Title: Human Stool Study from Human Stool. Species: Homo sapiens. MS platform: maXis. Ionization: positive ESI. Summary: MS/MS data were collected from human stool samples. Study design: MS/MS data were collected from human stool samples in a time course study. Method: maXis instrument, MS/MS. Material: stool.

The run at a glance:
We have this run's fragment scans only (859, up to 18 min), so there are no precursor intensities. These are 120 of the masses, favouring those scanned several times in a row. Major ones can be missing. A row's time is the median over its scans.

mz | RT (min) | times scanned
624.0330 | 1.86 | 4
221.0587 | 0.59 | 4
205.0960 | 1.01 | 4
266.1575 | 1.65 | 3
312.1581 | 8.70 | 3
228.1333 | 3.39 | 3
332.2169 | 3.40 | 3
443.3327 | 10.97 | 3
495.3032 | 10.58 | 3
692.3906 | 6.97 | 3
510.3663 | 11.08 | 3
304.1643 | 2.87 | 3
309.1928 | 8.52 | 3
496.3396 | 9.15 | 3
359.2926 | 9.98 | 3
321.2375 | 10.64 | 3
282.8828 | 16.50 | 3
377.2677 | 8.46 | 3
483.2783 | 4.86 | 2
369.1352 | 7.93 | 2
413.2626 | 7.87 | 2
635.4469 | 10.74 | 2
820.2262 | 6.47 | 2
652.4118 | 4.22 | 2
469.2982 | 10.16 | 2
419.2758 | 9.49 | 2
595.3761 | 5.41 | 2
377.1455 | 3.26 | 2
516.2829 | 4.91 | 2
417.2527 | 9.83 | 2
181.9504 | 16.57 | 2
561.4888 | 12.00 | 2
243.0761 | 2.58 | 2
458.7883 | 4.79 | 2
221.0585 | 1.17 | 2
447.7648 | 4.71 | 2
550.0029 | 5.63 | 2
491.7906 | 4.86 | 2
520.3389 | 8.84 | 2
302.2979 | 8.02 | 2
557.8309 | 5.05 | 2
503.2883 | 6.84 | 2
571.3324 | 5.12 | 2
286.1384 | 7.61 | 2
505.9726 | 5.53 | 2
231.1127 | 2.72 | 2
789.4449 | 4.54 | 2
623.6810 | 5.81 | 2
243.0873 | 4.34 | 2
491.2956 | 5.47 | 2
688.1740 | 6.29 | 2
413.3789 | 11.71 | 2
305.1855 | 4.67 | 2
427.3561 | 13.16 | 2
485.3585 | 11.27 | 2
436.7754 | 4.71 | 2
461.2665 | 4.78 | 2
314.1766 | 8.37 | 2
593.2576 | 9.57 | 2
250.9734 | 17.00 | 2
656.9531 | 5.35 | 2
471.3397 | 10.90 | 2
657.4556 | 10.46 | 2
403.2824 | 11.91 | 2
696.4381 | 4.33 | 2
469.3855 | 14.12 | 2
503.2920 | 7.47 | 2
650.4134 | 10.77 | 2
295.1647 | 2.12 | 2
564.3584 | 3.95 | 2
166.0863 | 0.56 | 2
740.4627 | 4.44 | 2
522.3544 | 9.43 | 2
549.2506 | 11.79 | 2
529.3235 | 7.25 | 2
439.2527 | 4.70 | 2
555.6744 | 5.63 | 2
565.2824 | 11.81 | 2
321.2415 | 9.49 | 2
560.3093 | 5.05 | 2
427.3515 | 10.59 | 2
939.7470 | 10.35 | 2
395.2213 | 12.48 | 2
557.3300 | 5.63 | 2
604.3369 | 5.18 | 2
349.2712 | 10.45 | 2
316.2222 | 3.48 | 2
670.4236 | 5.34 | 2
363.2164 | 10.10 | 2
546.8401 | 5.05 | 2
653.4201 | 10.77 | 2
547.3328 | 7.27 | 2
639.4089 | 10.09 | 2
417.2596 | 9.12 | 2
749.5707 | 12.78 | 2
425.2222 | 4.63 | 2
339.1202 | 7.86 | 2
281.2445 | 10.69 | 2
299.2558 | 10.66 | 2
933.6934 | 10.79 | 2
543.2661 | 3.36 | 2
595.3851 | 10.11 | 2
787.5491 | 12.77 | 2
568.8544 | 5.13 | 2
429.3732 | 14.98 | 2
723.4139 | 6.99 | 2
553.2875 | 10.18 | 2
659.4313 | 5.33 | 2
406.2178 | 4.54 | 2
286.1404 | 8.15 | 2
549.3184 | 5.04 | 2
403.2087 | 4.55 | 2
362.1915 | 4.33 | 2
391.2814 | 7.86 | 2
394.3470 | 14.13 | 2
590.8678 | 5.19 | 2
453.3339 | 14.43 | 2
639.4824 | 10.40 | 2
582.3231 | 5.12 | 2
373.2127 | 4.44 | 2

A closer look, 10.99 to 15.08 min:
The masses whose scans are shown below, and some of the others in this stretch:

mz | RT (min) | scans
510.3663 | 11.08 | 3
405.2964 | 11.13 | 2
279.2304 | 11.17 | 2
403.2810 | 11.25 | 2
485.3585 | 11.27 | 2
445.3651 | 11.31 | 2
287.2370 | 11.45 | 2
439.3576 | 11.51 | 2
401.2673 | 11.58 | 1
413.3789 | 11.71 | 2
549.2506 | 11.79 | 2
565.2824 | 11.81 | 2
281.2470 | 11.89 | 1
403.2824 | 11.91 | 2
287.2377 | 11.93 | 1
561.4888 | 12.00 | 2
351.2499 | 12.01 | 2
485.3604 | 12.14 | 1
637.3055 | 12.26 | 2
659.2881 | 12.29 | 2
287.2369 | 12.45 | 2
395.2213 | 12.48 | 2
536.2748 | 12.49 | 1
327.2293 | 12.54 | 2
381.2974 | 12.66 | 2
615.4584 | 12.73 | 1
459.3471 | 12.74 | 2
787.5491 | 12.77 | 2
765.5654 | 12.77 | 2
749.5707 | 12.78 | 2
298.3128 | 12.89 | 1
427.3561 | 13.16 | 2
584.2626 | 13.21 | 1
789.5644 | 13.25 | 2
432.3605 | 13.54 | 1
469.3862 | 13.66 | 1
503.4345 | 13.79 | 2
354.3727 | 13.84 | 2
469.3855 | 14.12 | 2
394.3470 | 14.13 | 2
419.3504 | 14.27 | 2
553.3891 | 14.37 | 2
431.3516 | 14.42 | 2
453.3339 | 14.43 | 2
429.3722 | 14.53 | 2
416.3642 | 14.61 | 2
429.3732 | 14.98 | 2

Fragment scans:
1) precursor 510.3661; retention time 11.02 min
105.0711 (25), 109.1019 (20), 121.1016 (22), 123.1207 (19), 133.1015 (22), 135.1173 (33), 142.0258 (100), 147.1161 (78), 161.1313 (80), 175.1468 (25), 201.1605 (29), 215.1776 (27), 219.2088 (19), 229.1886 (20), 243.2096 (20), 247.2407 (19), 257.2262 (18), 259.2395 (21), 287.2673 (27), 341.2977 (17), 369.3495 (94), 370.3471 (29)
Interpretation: [M+H]+ of C29H52NO4P; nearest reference CC(C)CCCC(C)C1CCC2C3CC=C4CC(OP(=O)(O)OCCN)CCC4(C)C3CCC12C, or a close isomer.
Assigned peaks: 105.0711 C8H9+ | 109.1019 C8H13+ | 121.1016 C9H13+ | 133.1015 C10H13+ | 135.1173 C10H15+ | 142.0258 C2H9NO4P+ | 147.1161 C11H15+ | 161.1313 C12H17+ | 175.1468 C13H19+ | 215.1776 C16H23+ | 219.2088 C16H27+ | 243.2096 C18H27+ | 247.2407 C18H31+ | 257.2262 C19H29+ | 369.3495 C27H45+ (C2H8NO4P lost)

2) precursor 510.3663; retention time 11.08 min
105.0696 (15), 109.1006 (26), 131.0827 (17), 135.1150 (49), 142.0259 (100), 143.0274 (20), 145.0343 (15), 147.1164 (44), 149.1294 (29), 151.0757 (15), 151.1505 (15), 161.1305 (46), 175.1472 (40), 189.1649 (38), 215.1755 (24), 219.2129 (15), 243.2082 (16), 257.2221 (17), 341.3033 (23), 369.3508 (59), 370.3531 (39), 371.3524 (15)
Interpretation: [M+H]+ of C29H52NO4P; best candidate, uncertain: CC(C)CCCC(C)C1CCC2C3CC=C4CC(OP(=O)(O)OCCN)CCC4(C)C3CCC12C.

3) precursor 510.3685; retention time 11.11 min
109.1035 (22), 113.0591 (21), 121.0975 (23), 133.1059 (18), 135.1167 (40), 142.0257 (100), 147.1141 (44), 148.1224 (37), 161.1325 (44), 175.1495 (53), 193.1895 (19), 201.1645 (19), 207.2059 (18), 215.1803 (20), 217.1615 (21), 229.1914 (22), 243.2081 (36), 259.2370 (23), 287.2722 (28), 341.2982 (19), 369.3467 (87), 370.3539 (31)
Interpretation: [M+H]+ of C29H52NO4P; a weak lead is CC(C)CCCC(C)C1CCC2C3CC=C4CC(OP(=O)(O)OCCN)CCC4(C)C3CCC12C or something close to it.

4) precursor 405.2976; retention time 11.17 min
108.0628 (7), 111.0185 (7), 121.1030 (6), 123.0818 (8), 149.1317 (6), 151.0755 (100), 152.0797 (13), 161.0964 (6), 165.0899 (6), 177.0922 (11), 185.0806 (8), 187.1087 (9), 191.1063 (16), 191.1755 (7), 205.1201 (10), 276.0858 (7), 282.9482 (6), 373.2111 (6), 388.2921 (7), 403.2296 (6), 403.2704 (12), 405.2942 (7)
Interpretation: Tentative composition C25H41O4+. A better scan would help confirm this. Confidence 0.77.
Assigned peaks: 121.1030 C9H13+ | 123.0818 C8H11O+ | 149.1317 C11H17+ | 151.0755 C9H11O2+ | 161.0964 C11H13O+ | 165.0899 C10H13O2+ | 177.0922 C11H13O2+ | 185.0806 C9H13O4+ | 191.1063 C12H15O2+
Ranked candidates for C25H40O4 [M+H]+: 16% 11'-Carboxy-gamma-chromanol, Cc1c(O)cc2c(c1C)OC(C)(CCCC(C)CCCC(C)CCC(=O)O)CC2 | 3% methyl 2,4-dimethoxy-6-pentadec-8-enylbenzoate, CCCCCCC=CCCCCCCCc1cc(OC)cc(OC)c1C(=O)OC | 81% none of these

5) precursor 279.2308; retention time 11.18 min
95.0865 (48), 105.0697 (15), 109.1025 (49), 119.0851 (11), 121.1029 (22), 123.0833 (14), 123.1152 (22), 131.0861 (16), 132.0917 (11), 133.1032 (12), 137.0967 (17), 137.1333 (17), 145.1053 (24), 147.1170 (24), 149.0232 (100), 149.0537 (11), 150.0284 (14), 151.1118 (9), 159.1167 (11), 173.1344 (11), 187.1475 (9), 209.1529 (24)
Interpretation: Composition C18H31O2+; not identified further. Confidence 0.95.
Assigned peaks: 95.0865 C7H11+ (C11H20O2 lost) | 105.0697 C8H9+ (C10H22O2 lost) | 109.1025 C8H13+ (C10H18O2 lost) | 119.0851 C9H11+ (C9H20O2 lost) | 121.1029 C9H13+ (C9H18O2 lost) | 123.1152 C9H15+ (C9H16O2 lost) | 131.0861 C10H11+ | 133.1032 C10H13+ (C8H18O2 lost) | 137.0967 C9H13O+ (C9H18O lost) | 137.1333 C10H17+ (C8H14O2 lost) | 147.1170 C11H15+ (C7H16O2 lost) | 151.1118 C10H15O+ (C8H16O lost) | 209.1529 C13H21O2+ (C5H10 lost)

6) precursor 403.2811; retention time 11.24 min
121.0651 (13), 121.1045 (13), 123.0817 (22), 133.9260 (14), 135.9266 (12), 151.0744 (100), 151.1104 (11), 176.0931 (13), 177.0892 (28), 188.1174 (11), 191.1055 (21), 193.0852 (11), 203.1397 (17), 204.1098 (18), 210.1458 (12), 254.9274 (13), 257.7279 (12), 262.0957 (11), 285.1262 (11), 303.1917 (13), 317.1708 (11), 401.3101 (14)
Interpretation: Tentative composition C25H39O4+. A better scan would help confirm this. Some main peaks are unassigned, so the spectrum may be mixed.

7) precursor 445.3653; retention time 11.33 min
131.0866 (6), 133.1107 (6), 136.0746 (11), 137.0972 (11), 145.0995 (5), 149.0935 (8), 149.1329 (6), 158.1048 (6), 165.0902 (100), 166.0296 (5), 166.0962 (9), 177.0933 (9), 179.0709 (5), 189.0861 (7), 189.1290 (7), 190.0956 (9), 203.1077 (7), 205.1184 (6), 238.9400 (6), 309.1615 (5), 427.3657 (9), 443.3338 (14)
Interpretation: Tentative composition C29H49O3+. Confidence 0.65.
Assigned peaks: 131.0866 C10H11+ | 137.0972 C9H13O+ | 149.1329 C11H17+ | 165.0902 C10H13O2+ | 177.0933 C11H13O2+ | 179.0709 C10H11O3+ | 189.1290 C13H17O+ | 203.1077 C13H15O2+

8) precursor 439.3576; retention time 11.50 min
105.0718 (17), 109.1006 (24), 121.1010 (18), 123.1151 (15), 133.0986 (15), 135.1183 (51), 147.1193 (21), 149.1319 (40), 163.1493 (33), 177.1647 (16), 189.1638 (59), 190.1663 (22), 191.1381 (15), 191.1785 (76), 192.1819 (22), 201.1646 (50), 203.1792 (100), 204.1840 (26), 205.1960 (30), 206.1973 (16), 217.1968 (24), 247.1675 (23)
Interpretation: Composition C30H47O2+; not identified further. Confidence 1.00. Class: Prenol lipids.
Assigned peaks: 105.0718 C8H9+ | 109.1006 C8H13+ | 121.1010 C9H13+ | 135.1183 C10H15+ | 149.1319 C11H17+ | 163.1493 C12H19+ | 177.1647 C13H21+ | 189.1638 C14H21+ | 191.1785 C14H23+ | 201.1646 C15H21+ | 203.1792 C15H23+ | 205.1960 C15H25+ | 217.1968 C16H25+ | 247.1675 C16H23O2+ (C14H24 lost)

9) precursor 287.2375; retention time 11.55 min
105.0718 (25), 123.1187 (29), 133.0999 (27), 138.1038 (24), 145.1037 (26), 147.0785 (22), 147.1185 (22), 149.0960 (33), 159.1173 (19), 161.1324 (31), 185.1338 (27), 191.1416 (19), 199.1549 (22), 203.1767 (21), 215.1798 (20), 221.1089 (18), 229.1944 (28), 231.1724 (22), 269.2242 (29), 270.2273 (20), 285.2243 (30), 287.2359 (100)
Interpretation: Ion C20H31O+, likely [M+H]+ of C20H30O; structure open.

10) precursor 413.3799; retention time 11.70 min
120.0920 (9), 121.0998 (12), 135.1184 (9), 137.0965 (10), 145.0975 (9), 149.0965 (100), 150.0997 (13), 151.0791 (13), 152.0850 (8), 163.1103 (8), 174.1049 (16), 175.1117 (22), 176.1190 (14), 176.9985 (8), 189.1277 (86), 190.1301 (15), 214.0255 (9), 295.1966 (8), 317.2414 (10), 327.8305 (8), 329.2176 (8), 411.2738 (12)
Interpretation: Tentative composition C29H49O+. A better scan would help confirm this. Confidence 0.70.
Assigned peaks: 121.0998 C9H13+ | 135.1184 C10H15+ | 137.0965 C9H13O+ | 149.0965 C10H13O+ | 163.1103 C11H15O+ | 175.1117 C12H15O+ | 189.1277 C13H17O+

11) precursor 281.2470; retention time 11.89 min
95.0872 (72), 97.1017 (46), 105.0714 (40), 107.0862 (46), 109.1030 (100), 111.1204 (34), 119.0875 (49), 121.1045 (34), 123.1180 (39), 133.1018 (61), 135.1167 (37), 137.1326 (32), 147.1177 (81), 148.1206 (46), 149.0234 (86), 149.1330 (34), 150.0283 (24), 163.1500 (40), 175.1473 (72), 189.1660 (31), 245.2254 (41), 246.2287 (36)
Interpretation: Composition C18H33O2+; not identified further. Confidence 1.00.
Assigned peaks: 95.0872 C7H11+ (C11H22O2 lost) | 97.1017 C7H13+ (C11H20O2 lost) | 105.0714 C8H9+ | 107.0862 C8H11+ (C10H22O2 lost) | 109.1030 C8H13+ (C10H20O2 lost) | 119.0875 C9H11+ | 123.1180 C9H15+ (C9H18O2 lost) | 133.1018 C10H13+ | 135.1167 C10H15+ (C8H18O2 lost) | 137.1326 C10H17+ (C8H16O2 lost) | 147.1177 C11H15+ | 149.1330 C11H17+ (C7H16O2 lost) | 163.1500 C12H19+ (C6H14O2 lost) | 245.2254 C18H29+ (2 H2O lost)

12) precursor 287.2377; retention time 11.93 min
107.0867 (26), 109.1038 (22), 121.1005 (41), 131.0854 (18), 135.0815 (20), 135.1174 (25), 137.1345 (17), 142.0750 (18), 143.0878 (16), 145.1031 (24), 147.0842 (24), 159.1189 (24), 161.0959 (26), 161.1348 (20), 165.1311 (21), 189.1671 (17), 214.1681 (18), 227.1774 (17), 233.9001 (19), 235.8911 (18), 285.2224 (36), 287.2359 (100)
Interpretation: Composition C20H31O+; not identified further. Confidence 0.91.
Assigned peaks: 107.0867 C8H11+ (C12H20O lost) | 121.1005 C9H13+ (C11H18O lost) | 131.0854 C10H11+ (C10H20O lost) | 135.0815 C9H11O+ (C11H20 lost) | 135.1174 C10H15+ (C10H16O lost) | 137.1345 C10H17+ (C10H14O lost) | 143.0878 C11H11+ (C9H20O lost) | 145.1031 C11H13+ (C9H18O lost) | 159.1189 C12H15+ (C8H16O lost) | 161.0959 C11H13O+ (C9H18 lost) | 161.1348 C12H17+ (C8H14O lost) | 227.1774 C17H23+ (C3H8O lost) | 287.2359 C20H31O+ precursor
Ranked candidates: 38% Agatholal, C=C1CCC2C(C)(C=O)CCCC2(C)C1CCC(C)=CCO as [M+H-H2O]+ | 7% Dextropimarinal, C=CC1(C)C=C2CCC3C(C)(C=O)CCCC3(C)C2CC1 as [M+H]+ | 5% Neoabietal, CC(C)=C1C=C2CCC3C(C)(C=O)CCCC3(C)C2CC1 as [M+H]+ | 50% none of these

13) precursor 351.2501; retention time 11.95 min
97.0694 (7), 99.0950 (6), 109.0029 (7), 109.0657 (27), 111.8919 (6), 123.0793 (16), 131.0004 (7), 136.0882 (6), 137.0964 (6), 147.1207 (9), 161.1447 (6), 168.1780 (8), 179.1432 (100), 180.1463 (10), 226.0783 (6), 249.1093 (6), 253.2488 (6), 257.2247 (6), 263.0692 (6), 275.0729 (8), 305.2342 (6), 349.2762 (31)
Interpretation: Composition C21H35O4+; not identified further. A better scan would help confirm this. Confidence 0.91.
Assigned peaks: 109.0657 C7H9O+ | 123.0793 C8H11O+ | 137.0964 C9H13O+ | 179.1432 C12H19O+ (C9H16O3 lost) | 257.2247 C19H29+ (C2H6O4 lost)
Ranked candidates: 8% Beta-Cortol, CC12CCC(O)CC1CCC1C2C(O)CC2(C)C1CCC2(O)C(O)CO as [M+H-H2O]+ | 8% Pregnanetriolone, CC(O)C1(O)CCC2C3CCC4CC(O)CCC4(C)C3C(=O)CC21C as [M+H]+ | 3% Tetrahydrodeoxycortisol, CC12CCC(O)CC1CCC1C2CCC2(C)C1CCC2(O)C(=O)CO as [M+H]+ | 81% none of these

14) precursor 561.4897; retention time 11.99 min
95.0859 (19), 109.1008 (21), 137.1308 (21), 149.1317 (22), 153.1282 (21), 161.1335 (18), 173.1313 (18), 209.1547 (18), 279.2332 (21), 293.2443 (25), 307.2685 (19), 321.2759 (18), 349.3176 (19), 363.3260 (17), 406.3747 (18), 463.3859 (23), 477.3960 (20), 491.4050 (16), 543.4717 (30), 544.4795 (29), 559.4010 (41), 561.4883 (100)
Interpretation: Composition C36H65O4+; not identified further. A better scan would help confirm this. Confidence 0.93.
Assigned peaks: 95.0859 C7H11+ | 109.1008 C8H13+ | 149.1317 C11H17+ | 153.1282 C10H17O+ | 161.1335 C12H17+ | 173.1313 C13H17+ | 209.1547 C13H21O2+ | 279.2332 C18H31O2+ | 321.2759 C21H37O2+ | 363.3260 C24H43O2+ (C12H22O2 lost) | 477.3960 C30H53O4+ (C6H12 lost) | 491.4050 C31H55O4+ (C5H10 lost) | 561.4883 C36H65O4+ precursor

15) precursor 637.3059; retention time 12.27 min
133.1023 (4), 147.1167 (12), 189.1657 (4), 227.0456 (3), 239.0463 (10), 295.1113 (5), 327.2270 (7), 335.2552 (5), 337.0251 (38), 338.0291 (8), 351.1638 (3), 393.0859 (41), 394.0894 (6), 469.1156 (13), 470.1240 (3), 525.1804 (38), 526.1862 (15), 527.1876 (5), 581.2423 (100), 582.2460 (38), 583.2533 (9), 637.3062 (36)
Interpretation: Tentative composition C33H51O8P2+. Confidence 0.58.
Assigned peaks: 147.1167 C11H15+ | 335.2552 C21H35O3+ | 393.0859 C15H23O8P2+ | 469.1156 C21H27O8P2+ (C12H24 lost) | 525.1804 C25H35O8P2+ (C8H16 lost) | 581.2423 C29H43O8P2+ (C4H8 lost) | 583.2533 C29H45O8P2+ (C4H6 lost) | 637.3062 C33H51O8P2+ precursor
Ranked candidates for C33H50O8P2 [M+H]+: 47% CC(C)(C)c1ccc(OP2(=O)OCC3(CO2)COP(=O)(Oc2ccc(C(C)(C)C)cc2C(C)(C)C)OC3)c(C(C)(C)C)c1 | 53% none of these

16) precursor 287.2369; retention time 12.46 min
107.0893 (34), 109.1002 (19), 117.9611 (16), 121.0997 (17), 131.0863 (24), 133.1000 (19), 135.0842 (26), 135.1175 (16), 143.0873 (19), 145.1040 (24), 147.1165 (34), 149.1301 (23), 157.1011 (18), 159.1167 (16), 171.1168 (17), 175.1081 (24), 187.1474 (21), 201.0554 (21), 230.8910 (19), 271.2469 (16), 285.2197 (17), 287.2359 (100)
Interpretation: Composition C20H31O+; not identified further.

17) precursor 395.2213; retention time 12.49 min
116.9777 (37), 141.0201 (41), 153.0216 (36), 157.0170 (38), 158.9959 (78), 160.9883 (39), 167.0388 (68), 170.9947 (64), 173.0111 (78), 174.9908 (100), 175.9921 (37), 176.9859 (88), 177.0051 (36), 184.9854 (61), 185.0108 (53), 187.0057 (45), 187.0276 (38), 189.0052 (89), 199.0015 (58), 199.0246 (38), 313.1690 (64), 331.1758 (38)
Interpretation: Reads as metal adduct ion. A better scan would help confirm this. Confidence 0.70.

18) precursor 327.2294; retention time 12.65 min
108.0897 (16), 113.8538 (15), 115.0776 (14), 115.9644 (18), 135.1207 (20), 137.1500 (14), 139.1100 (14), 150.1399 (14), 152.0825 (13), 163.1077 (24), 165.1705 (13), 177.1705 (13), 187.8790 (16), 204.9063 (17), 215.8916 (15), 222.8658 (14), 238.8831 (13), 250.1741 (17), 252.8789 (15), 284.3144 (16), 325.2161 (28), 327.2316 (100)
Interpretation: Tentative composition C20H32NaO2+. Another ion of the same compound would help confirm this. Some main peaks are unassigned, so the spectrum may be mixed.

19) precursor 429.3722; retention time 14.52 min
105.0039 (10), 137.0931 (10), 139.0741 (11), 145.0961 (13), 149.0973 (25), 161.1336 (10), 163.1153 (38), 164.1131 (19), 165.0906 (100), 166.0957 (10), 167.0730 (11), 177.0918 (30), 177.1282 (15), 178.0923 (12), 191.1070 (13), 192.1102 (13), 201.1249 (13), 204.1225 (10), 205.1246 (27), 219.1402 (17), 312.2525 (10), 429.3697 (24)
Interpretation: Composition C29H49O2+; not identified further. Confidence 0.93.
Assigned peaks: 139.0741 C8H11O2+ | 149.0973 C10H13O+ | 161.1336 C12H17+ | 165.0906 C10H13O2+ | 177.0918 C11H13O2+ | 177.1282 C12H17O+ | 191.1070 C12H15O2+ | 205.1246 C13H17O2+ | 219.1402 C14H19O2+ | 429.3697 C29H49O2+ precursor

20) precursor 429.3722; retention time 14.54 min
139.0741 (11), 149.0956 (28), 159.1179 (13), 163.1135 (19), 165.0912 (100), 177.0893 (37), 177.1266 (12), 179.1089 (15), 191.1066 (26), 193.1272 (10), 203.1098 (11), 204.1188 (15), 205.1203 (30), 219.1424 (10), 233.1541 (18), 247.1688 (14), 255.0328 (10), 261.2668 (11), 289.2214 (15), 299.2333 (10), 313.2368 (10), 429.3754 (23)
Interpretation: Composition C29H49O2+; not identified further. Confidence 0.94.
Assigned peaks: 139.0741 C8H11O2+ | 149.0956 C10H13O+ | 159.1179 C12H15+ | 163.1135 C11H15O+ | 165.0912 C10H13O2+ | 177.1266 C12H17O+ | 179.1089 C11H15O2+ | 191.1066 C12H15O2+ | 233.1541 C15H21O2+ (C14H28 lost) | 247.1688 C16H23O2+ (C13H26 lost) | 429.3754 C29H49O2+ precursor

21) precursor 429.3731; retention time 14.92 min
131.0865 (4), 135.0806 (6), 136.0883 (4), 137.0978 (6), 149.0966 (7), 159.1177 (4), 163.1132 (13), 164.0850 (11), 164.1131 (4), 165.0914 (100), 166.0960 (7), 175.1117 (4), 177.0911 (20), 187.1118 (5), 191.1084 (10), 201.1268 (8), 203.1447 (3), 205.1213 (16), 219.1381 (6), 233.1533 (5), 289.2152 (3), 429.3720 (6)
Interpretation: Ion C29H49O2+, likely [M+H]+ of C29H48O2; structure open. Confidence 0.73. Class: Prenol lipids.
Assigned peaks: 135.0806 C9H11O+ | 137.0978 C9H13O+ | 149.0966 C10H13O+ | 163.1132 C11H15O+ | 165.0914 C10H13O2+ | 175.1117 C12H15O+ | 177.0911 C11H13O2+ | 187.1118 C13H15O+ | 191.1084 C12H15O2+ | 201.1268 C14H17O+ | 205.1213 C13H17O2+ | 219.1381 C14H19O2+ | 233.1533 C15H21O2+ (C14H28 lost) | 429.3720 C29H49O2+ precursor

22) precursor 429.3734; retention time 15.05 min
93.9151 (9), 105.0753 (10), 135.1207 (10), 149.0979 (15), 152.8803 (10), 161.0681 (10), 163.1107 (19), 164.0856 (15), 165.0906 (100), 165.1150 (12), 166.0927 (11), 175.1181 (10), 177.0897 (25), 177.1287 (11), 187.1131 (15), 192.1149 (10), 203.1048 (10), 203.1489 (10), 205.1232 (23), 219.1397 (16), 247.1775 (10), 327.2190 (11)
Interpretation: Composition C29H49O2+; not identified further. Confidence 0.92.
Assigned peaks: 149.0979 C10H13O+ | 163.1107 C11H15O+ | 165.0906 C10H13O2+ | 177.0897 C11H13O2+ | 177.1287 C12H17O+ | 187.1131 C13H15O+ | 203.1048 C13H15O2+ | 205.1232 C13H17O2+ | 219.1397 C14H19O2+

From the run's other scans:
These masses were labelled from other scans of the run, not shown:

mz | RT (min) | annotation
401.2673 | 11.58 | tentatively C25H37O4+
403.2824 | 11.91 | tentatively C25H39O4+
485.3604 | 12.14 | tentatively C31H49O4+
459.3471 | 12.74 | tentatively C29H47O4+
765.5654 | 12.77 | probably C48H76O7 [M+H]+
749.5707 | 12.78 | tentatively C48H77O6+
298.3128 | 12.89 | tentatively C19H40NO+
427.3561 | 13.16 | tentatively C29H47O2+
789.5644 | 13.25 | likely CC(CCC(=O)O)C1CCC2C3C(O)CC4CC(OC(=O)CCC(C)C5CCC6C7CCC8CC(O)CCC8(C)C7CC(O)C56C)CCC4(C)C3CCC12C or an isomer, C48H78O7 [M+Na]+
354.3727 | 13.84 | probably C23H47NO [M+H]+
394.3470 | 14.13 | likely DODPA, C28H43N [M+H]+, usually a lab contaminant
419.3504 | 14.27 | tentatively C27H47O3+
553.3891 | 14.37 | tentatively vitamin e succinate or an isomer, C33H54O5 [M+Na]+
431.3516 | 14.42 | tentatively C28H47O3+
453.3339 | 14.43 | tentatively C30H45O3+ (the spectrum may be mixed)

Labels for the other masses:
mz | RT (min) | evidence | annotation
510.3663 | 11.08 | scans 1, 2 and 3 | tentatively CC(C)CCCC(C)C1CCC2C3CC=C4CC(OP(=O)(O)OCCN)CCC4(C)C3CCC12C or an isomer, C29H52NO4P [M+H]+
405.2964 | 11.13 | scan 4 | tentatively C25H41O4+
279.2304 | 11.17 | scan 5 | C18H31O2+
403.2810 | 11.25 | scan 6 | tentatively C25H39O4+ (the spectrum may be mixed)
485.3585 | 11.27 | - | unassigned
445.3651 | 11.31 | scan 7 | tentatively C29H49O3+
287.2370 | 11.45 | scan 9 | probably C20H30O [M+H]+
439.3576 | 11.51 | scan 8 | C30H47O2+
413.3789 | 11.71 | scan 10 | tentatively C29H49O+
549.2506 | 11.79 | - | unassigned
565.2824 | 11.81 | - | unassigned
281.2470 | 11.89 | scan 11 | C18H33O2+
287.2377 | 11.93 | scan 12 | C20H31O+
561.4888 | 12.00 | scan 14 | probably C36H65O4+
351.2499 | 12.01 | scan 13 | probably C21H35O4+
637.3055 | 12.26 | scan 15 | tentatively C33H51O8P2+
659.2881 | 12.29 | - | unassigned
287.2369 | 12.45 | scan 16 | probably C20H31O+
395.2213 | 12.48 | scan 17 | probably a metal adduct ion
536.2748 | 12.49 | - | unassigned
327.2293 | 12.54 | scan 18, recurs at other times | tentatively C20H32NaO2+ (the spectrum may be mixed) (perhaps background, or a peak's tail)
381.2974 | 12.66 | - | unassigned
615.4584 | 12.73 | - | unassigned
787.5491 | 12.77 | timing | probably [M+Na]+ of the molecule that gives 765.5654 (C48H76O7)
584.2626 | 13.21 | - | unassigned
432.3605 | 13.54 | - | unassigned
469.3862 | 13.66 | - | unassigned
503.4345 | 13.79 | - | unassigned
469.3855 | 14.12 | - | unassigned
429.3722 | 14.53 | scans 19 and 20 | C29H49O2+
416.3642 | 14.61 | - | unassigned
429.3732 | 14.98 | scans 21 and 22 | probably C29H48O2 [M+H]+

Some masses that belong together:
- At 12.77 min, 2 masses probably come from one molecule, C48H76O7: 765.5654 [M+H]+ and 787.5491 [M+Na]+.